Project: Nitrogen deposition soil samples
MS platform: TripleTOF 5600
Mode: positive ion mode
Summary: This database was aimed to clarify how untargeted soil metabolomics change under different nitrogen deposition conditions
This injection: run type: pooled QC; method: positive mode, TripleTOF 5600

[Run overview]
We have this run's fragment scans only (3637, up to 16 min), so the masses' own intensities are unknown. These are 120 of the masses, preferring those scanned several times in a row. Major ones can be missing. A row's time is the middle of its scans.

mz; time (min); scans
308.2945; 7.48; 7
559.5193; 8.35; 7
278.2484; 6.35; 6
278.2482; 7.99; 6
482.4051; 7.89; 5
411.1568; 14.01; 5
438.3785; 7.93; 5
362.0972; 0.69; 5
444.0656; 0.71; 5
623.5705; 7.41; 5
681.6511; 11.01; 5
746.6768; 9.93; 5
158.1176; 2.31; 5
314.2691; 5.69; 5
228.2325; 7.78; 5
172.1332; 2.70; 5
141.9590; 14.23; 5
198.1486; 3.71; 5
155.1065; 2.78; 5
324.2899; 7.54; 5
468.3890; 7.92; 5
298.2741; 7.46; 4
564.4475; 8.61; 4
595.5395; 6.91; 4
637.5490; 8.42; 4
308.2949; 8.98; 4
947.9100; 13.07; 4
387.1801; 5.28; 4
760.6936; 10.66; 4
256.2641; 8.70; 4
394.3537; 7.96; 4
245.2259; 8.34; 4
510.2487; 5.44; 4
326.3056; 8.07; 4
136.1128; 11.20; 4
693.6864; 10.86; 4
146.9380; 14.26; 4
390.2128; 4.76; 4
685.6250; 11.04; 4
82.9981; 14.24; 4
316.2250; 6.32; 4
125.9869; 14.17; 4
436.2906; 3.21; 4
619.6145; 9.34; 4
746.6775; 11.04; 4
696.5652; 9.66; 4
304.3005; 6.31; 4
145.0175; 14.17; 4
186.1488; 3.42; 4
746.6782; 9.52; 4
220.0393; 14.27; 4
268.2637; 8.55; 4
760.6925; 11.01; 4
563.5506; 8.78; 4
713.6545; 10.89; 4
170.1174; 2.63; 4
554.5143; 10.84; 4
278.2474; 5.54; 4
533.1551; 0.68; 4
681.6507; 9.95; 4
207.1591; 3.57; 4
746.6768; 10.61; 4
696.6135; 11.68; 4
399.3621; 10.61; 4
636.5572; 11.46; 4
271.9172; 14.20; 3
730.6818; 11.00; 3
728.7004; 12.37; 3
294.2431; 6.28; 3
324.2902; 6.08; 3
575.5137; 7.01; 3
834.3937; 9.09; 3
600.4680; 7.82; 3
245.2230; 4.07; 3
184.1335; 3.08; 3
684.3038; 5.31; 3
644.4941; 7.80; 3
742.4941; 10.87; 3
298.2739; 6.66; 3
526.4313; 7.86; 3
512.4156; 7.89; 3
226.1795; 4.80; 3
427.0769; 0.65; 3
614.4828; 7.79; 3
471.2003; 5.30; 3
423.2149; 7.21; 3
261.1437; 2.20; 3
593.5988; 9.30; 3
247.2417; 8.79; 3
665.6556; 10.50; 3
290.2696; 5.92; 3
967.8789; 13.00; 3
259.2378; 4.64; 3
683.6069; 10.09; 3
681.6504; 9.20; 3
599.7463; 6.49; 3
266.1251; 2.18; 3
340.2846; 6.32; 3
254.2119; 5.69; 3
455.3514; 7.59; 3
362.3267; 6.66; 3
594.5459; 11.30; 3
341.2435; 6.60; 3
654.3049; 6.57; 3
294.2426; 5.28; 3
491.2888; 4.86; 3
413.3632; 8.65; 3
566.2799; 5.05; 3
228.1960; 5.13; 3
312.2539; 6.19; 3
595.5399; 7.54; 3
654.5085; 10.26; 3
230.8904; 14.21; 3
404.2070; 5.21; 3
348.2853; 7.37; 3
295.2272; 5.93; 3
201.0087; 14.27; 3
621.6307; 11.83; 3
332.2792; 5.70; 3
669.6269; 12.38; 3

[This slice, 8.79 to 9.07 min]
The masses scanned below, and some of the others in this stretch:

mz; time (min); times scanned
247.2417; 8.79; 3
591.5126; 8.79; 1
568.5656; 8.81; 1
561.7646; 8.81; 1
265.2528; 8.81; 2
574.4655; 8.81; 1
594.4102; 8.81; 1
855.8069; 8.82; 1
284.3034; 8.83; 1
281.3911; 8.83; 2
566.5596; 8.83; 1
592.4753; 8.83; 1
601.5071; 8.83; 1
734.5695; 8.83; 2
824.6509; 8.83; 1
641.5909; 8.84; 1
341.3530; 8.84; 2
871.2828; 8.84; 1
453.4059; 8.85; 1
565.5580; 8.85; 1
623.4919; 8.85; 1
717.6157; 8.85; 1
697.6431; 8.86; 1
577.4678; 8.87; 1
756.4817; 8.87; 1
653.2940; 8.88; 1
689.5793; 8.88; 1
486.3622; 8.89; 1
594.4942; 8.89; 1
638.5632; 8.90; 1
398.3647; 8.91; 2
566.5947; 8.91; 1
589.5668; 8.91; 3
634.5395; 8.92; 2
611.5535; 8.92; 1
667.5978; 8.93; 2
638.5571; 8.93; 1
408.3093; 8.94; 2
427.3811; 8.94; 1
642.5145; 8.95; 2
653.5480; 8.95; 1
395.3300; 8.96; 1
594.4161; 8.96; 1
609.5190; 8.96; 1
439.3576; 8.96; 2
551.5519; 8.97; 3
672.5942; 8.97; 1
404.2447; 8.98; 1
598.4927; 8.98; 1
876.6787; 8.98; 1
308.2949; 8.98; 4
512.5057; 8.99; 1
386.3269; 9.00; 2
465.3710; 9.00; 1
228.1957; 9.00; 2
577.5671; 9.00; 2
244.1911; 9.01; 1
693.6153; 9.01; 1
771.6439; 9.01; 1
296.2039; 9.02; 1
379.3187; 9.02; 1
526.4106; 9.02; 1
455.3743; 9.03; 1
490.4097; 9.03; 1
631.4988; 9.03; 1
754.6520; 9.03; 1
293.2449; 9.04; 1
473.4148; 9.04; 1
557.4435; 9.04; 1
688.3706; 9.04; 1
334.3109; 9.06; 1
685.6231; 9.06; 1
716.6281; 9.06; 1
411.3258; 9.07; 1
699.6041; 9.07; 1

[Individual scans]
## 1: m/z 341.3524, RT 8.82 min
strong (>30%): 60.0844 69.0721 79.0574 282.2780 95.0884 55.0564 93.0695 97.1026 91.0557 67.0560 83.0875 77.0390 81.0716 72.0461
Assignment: The ion is C21H45N2O+. A better scan would help confirm this.

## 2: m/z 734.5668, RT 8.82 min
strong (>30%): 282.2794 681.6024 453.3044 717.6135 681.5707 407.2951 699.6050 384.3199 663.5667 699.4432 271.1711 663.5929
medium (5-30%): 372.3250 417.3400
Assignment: Best ion formula, uncertain: C40H81NO8P+.

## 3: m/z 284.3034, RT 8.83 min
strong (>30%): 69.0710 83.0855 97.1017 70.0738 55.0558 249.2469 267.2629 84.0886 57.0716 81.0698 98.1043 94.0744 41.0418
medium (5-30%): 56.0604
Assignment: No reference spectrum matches. No confident formula. By mass alone: 83.0855 C6H11+, 81.0698 C6H9+, 69.0710 C5H9+.

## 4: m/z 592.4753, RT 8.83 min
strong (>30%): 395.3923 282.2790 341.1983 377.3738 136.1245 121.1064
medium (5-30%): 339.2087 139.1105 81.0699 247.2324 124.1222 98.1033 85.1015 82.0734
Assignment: Best ion formula, uncertain: C32H66NO8+. A better scan would help confirm this.

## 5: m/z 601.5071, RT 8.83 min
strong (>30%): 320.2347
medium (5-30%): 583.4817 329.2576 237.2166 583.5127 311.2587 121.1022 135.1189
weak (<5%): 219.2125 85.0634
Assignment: The ion is C36H70KN2O2+. Another ion of the same compound would help confirm this.
Peak assignments:
  320.2347 C18H35KNO+
  219.2125 C16H27+
  121.1022 C9H13+

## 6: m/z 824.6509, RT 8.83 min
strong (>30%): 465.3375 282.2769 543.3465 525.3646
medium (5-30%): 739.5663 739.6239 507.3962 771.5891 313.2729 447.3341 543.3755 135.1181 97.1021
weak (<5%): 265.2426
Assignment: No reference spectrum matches. No confident formula. By mass alone: 135.1181 C10H15+, 97.1021 C7H13+.

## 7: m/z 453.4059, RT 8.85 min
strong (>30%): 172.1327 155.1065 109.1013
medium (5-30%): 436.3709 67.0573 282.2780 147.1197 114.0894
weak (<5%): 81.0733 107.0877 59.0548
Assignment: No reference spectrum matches. Candidate ion formulas, none certain: C27H53N2O3+ 0.62. Top candidate: [M+H]+ of C27H52N2O3. If C27H53N2O3+: assigned ions: 282.2780 C18H36NO+, 172.1327 C9H18NO2+, 155.1065 C9H15O2+, 109.1013 C8H13+.

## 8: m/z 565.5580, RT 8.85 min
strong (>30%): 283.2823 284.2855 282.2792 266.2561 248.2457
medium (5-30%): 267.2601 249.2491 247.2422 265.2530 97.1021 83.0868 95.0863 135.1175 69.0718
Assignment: Best ion formula, uncertain: C36H71N2O2+. The selected precursor is its M+2 isotope peak.

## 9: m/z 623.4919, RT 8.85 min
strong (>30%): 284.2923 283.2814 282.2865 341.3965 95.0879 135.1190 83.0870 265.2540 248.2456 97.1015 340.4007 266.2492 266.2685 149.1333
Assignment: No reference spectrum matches. No confident formula. By mass alone: 149.1333 C11H17+, 97.1015 C7H13+.

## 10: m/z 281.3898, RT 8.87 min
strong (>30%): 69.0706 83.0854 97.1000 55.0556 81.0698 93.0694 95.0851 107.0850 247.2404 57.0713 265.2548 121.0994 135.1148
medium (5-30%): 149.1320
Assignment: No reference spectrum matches. No confident formula. By mass alone: 81.0698 C6H9+, 69.0706 C5H9+.

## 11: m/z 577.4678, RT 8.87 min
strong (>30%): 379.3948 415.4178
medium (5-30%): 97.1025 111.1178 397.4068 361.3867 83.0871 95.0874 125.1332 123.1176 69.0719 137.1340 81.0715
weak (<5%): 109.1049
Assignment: [M+H]+ of C32H64O8; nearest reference CC(O)CCCCCCCCCCCCCCCCCCCCCC(O)CCOC1OC(CO)C(O)C(O)C1O, or a close isomer. Chain, branch and double-bond positions are not determined.
Peak assignments:
  415.4178 C26H55O3+
  397.4068 C26H53O2+
  379.3948 C26H51O+
  125.1332 C9H17+
  123.1176 C9H15+
  111.1178 C8H15+
  97.1025 C7H13+

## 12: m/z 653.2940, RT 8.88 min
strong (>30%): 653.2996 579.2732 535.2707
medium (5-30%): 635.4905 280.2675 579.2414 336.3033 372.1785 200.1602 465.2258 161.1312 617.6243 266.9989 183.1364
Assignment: Best ion formula, uncertain: C34H46NaO11+.

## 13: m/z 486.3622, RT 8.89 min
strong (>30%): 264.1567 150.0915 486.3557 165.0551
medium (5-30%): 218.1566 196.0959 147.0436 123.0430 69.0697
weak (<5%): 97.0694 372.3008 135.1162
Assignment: The ion is C30H48NO4+.
Peak assignments:
  486.3557 C30H48NO4+ precursor
  196.0959 C10H14NO3+
  165.0551 C9H9O3+
  150.0915 C9H12NO+
  147.0436 C9H7O2+
  135.1162 C10H15+
  123.0430 C7H7O2+
  69.0697 C5H9+

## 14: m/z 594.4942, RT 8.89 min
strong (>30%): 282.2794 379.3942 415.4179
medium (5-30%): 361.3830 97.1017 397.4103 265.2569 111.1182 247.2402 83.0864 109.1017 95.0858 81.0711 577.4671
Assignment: Comes out with scan 11, and together they fit one molecule, C32H64O8, as [M+H]+ there and [M+NH4]+ here. That would make the ion C32H68NO8+.
Peak assignments:
  577.4671 C32H65O8+ loss of NH3
  282.2794 C18H36NO+
  111.1182 C8H15+
  109.1017 C8H13+
  97.1017 C7H13+
  95.0858 C7H11+
  83.0864 C6H11+
  81.0711 C6H9+

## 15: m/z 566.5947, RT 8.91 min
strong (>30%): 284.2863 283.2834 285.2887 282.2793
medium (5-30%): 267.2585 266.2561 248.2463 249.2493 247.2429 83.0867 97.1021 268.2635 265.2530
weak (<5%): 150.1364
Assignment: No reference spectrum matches. No confident formula. By mass alone: 97.1021 C7H13+, 83.0867 C6H11+.

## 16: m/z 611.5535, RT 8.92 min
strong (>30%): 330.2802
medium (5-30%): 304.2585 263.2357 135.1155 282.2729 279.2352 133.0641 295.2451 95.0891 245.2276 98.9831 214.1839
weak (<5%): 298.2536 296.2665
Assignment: Best ion formula, uncertain: C38H72N2NaO2+. Another ion of the same compound would help confirm this.
Peak assignments:
  330.2802 C22H36NO+
  298.2536 C21H32N+
  245.2276 C18H29+
  133.0641 C9H9O+

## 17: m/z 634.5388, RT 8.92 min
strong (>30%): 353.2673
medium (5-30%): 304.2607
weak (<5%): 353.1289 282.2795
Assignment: Best ion formula, uncertain: C37H73NNaO5+. Another ion of the same compound would help confirm this.
Peak assignments:
  304.2607 C18H35NNaO+

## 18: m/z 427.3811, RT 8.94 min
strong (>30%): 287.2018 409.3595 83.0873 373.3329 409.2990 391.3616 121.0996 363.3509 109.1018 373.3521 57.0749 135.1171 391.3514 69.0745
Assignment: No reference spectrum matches. No confident formula. Neutral losses: 2 H2O to 391.3616, 3 H2O to 373.3521. By mass alone: 135.1171 C10H15+, 109.1018 C8H13+.

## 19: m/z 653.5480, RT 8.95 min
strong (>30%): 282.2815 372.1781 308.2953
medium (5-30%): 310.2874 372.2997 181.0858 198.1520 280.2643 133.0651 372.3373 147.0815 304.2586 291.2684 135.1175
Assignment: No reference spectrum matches. No confident formula. By mass alone: 135.1175 C10H15+.

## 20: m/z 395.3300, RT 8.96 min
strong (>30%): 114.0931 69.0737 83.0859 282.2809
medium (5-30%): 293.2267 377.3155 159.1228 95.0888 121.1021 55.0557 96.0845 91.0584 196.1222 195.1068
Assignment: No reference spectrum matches. No confident formula. By mass alone: 121.1021 C9H13+, 83.0859 C6H11+.

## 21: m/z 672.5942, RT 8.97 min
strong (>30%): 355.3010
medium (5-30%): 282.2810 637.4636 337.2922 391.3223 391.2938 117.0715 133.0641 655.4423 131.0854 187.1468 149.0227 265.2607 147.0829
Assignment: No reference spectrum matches. No confident formula. By mass alone: 131.0854 C10H11+.

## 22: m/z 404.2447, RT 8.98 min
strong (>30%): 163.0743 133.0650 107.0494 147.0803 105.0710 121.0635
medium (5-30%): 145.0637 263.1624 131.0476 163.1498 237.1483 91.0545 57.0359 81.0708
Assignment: The ion is C23H34NO5+.
Peak assignments:
  263.1624 C16H23O3+
  237.1483 C14H21O3+
  163.0743 C10H11O2+
  147.0803 C10H11O+
  145.0637 C10H9O+
  133.0650 C9H9O+
  107.0494 C7H7O+
  105.0710 C8H9+
  91.0545 C7H7+
  81.0708 C6H9+

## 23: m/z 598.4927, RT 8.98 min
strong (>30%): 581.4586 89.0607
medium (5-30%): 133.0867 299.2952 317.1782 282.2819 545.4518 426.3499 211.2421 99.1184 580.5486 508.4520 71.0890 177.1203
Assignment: C31H68NO9+; most likely C31H64O9 as [M+NH4]+. No structure assigned. A better scan would help confirm this.
Peak assignments:
  581.4586 C31H65O9+ loss of NH3
  299.2952 C19H39O2+
  211.2421 C15H31+
Structure candidates for C31H64O9 [M+NH4]+, most likely first:
  CCCCCCCCCCCCCCCOCCOCCOCCOCCOCCOCCOCCOCCO: 0.30
  CC(C)CCCC(C)CCCC(C)CCOCCOCCOCCOCCOCCOCCOCCOCCO: 0.03
  none of these: 0.67

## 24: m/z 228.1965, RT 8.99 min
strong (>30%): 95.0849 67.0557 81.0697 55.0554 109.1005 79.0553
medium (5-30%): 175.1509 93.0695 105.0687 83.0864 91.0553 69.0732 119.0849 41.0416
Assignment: The ion is C13H26NO2+.
Peak assignments:
  119.0849 C9H11+
  109.1005 C8H13+
  95.0849 C7H11+
  93.0695 C7H9+
  91.0553 C7H7+
  83.0864 C6H11+
  81.0697 C6H9+
  79.0553 C6H7+
  55.0554 C4H7+

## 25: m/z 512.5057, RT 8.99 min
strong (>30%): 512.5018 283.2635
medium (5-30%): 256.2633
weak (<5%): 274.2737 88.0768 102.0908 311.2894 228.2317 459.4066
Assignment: The ion is C32H66NO3+.
Peak assignments:
  512.5018 C32H66NO3+ precursor
  283.2635 C18H35O2+
  274.2737 C16H36NO2+
  256.2633 C16H34NO+
  102.0908 C5H12NO+
  88.0768 C4H10NO+

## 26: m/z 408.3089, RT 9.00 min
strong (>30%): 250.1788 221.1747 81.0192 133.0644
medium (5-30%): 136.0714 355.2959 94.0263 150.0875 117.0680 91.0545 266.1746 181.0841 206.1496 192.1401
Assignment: C22H43NNaO4+; most likely C22H43NO4 as [M+Na]+. No structure assigned. Another ion of the same compound would help confirm this.
Peak assignments:
  266.1746 C13H25NNaO3+
  250.1788 C13H25NNaO2+
  221.1747 C11H25O4+
  181.0841 C8H14NaO3+
  133.0644 C9H9O+
  94.0263 C3H5NNaO+
  91.0545 C7H7+

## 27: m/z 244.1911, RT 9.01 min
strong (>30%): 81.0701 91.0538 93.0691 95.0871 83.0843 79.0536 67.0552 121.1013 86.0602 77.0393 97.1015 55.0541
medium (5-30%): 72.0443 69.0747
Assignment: The ion is C13H26NO3+. Class: Fatty Acyls.
Peak assignments:
  121.1013 C9H13+
  97.1015 C7H13+
  93.0691 C7H9+
  91.0538 C7H7+
  86.0602 C4H8NO+
  81.0701 C6H9+
  79.0536 C6H7+
  77.0393 C6H5+
  72.0443 C3H6NO+
  67.0552 C5H7+
  55.0541 C4H7+

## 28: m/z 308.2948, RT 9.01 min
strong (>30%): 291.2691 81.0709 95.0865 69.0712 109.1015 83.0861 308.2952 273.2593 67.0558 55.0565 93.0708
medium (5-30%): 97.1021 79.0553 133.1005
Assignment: The ion is C20H38NO+.
Peak assignments:
  308.2952 C20H38NO+ precursor
  291.2691 C20H35O+ loss of NH3
  273.2593 C20H33+ loss of H2O + NH3
  133.1005 C10H13+
  109.1015 C8H13+
  97.1021 C7H13+
  95.0865 C7H11+
  93.0708 C7H9+
  83.0861 C6H11+
  81.0709 C6H9+
  79.0553 C6H7+

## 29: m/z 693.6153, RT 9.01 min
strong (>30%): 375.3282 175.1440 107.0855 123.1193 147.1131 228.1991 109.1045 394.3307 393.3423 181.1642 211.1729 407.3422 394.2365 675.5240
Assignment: Best ion formula, uncertain: C42H81N2O5+.

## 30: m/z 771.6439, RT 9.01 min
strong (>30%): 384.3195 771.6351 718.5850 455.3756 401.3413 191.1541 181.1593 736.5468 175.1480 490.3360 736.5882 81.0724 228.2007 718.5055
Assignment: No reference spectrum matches. No confident formula.

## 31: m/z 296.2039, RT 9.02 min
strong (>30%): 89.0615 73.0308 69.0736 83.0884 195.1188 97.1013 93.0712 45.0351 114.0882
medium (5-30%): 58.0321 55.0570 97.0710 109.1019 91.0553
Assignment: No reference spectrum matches. No confident formula. By mass alone: 109.1019 C8H13+, 97.1013 C7H13+, 93.0712 C7H9+, 91.0553 C7H7+. Possible markers: 91.0553 (benzyl or tropylium).

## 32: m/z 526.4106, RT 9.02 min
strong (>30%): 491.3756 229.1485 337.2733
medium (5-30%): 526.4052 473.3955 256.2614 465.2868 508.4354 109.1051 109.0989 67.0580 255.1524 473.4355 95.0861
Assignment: Best ion formula, uncertain: C30H56NO6+.
Peak assignments:
  526.4052 C30H56NO6+ precursor
  491.3756 C30H51O5+ loss of H2O + NH3
  337.2733 C21H37O3+
  95.0861 C7H11+

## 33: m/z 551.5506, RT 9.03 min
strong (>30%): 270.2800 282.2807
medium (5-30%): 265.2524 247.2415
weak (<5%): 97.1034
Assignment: The ion is C35H71N2O2+.
Peak assignments:
  282.2807 C18H36NO+
  270.2800 C17H36NO+
  265.2524 C18H33O+
  247.2415 C18H31+

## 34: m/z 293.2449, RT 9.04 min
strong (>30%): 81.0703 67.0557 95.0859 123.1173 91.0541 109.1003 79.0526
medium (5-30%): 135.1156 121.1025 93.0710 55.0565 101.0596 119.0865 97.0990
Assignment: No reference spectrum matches. No confident formula. By mass alone: 93.0710 C7H9+, 91.0541 C7H7+, 81.0703 C6H9+. Possible markers: 91.0541 (benzyl or tropylium).

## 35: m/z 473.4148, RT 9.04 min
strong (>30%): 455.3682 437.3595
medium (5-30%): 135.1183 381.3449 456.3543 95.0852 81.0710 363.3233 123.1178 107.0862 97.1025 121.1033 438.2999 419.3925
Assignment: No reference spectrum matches. No confident formula. By mass alone: 123.1178 C9H15+, 107.0862 C8H11+, 97.1025 C7H13+, 95.0852 C7H11+, 81.0710 C6H9+.

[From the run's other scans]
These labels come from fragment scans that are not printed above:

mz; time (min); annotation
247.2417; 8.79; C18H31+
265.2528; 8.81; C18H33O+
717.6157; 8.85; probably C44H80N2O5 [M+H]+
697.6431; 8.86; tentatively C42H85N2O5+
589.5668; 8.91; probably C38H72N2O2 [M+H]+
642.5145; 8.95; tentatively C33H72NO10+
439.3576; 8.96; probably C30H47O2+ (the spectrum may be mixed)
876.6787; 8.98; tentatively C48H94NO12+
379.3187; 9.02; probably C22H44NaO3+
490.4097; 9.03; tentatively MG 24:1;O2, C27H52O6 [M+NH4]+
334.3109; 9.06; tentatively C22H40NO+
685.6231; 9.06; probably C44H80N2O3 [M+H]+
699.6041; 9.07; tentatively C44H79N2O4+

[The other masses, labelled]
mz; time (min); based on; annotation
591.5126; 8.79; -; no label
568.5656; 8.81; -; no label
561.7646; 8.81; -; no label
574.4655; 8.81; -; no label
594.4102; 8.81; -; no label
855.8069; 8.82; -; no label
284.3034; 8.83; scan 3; no label
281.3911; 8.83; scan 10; no label
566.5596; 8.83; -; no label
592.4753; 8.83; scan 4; tentatively C32H66NO8+
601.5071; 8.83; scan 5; probably C36H70KN2O2+
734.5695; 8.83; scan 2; tentatively C40H81NO8P+
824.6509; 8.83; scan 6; no label
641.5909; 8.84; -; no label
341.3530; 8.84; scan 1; probably C21H45N2O+
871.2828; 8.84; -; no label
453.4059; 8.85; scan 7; no label
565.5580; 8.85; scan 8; perhaps an isotope peak of C36H71N2O2+
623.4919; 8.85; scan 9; no label
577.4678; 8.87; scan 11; tentatively CC(O)CCCCCCCCCCCCCCCCCCCCCC(O)CCOC1OC(CO)C(O)C(O)C1O or an isomer, C32H64O8 [M+H]+
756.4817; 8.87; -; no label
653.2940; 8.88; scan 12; tentatively C34H46NaO11+
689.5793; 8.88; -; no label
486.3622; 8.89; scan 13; C30H48NO4+
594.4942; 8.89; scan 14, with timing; probably [M+NH4]+ of the molecule that gives 577.4678 (C32H64O8)
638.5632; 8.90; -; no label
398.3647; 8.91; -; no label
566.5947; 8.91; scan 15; no label
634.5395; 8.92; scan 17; tentatively C37H73NNaO5+
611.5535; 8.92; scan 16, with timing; probably [M+Na]+ of the molecule that gives 589.5668 (C38H72N2O2)
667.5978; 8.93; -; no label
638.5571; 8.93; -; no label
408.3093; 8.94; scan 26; probably C22H43NO4 [M+Na]+
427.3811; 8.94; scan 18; no label
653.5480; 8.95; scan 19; no label
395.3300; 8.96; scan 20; no label
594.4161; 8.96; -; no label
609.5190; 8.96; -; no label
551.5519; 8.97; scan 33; C35H71N2O2+
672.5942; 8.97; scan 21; no label
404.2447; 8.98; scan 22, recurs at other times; C23H34NO5+ (perhaps background, or a peak's tail)
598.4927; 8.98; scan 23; probably C31H64O9 [M+NH4]+
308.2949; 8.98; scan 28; C20H38NO+
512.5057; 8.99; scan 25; C32H66NO3+
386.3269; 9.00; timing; probably [M+H]+ of the molecule that gives 408.3093 (C22H43NO4)
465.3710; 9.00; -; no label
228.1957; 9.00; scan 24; C13H26NO2+
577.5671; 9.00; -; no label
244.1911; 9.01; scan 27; C13H26NO3+
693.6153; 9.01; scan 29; tentatively C42H81N2O5+
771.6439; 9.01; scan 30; no label
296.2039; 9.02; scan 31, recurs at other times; no label (perhaps background, or a peak's tail)
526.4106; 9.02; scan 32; tentatively C30H56NO6+
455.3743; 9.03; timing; probably [M+H-H2O]+ of the molecule that gives 490.4097 (tentatively MG 24:1;O2)
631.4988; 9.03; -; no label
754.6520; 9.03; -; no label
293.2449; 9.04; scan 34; no label
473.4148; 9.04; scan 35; no label
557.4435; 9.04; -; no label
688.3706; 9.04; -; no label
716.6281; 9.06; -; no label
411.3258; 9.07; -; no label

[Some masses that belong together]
- At 8.87 min, 2 masses probably come from one molecule, tentatively CC(O)CCCCCCCCCCCCCCCCCCCCCC(O)CCOC1OC(CO)C(O)C(O)C1O or an isomer (C32H64O8): 577.4678 [M+H]+ and 594.4942 [M+NH4]+.
- At 8.91 min, 2 masses probably come from one molecule, C38H72N2O2: 589.5668 [M+H]+ and 611.5535 [M+Na]+.
- At 8.94 min, 2 masses probably come from one molecule, C22H43NO4: 408.3093 [M+Na]+ and 386.3269 [M+H]+.
- At 9.03 min, 2 masses probably come from one molecule, tentatively MG 24:1;O2 (C27H52O6): 490.4097 [M+NH4]+ and 455.3743 [M+H-H2O]+.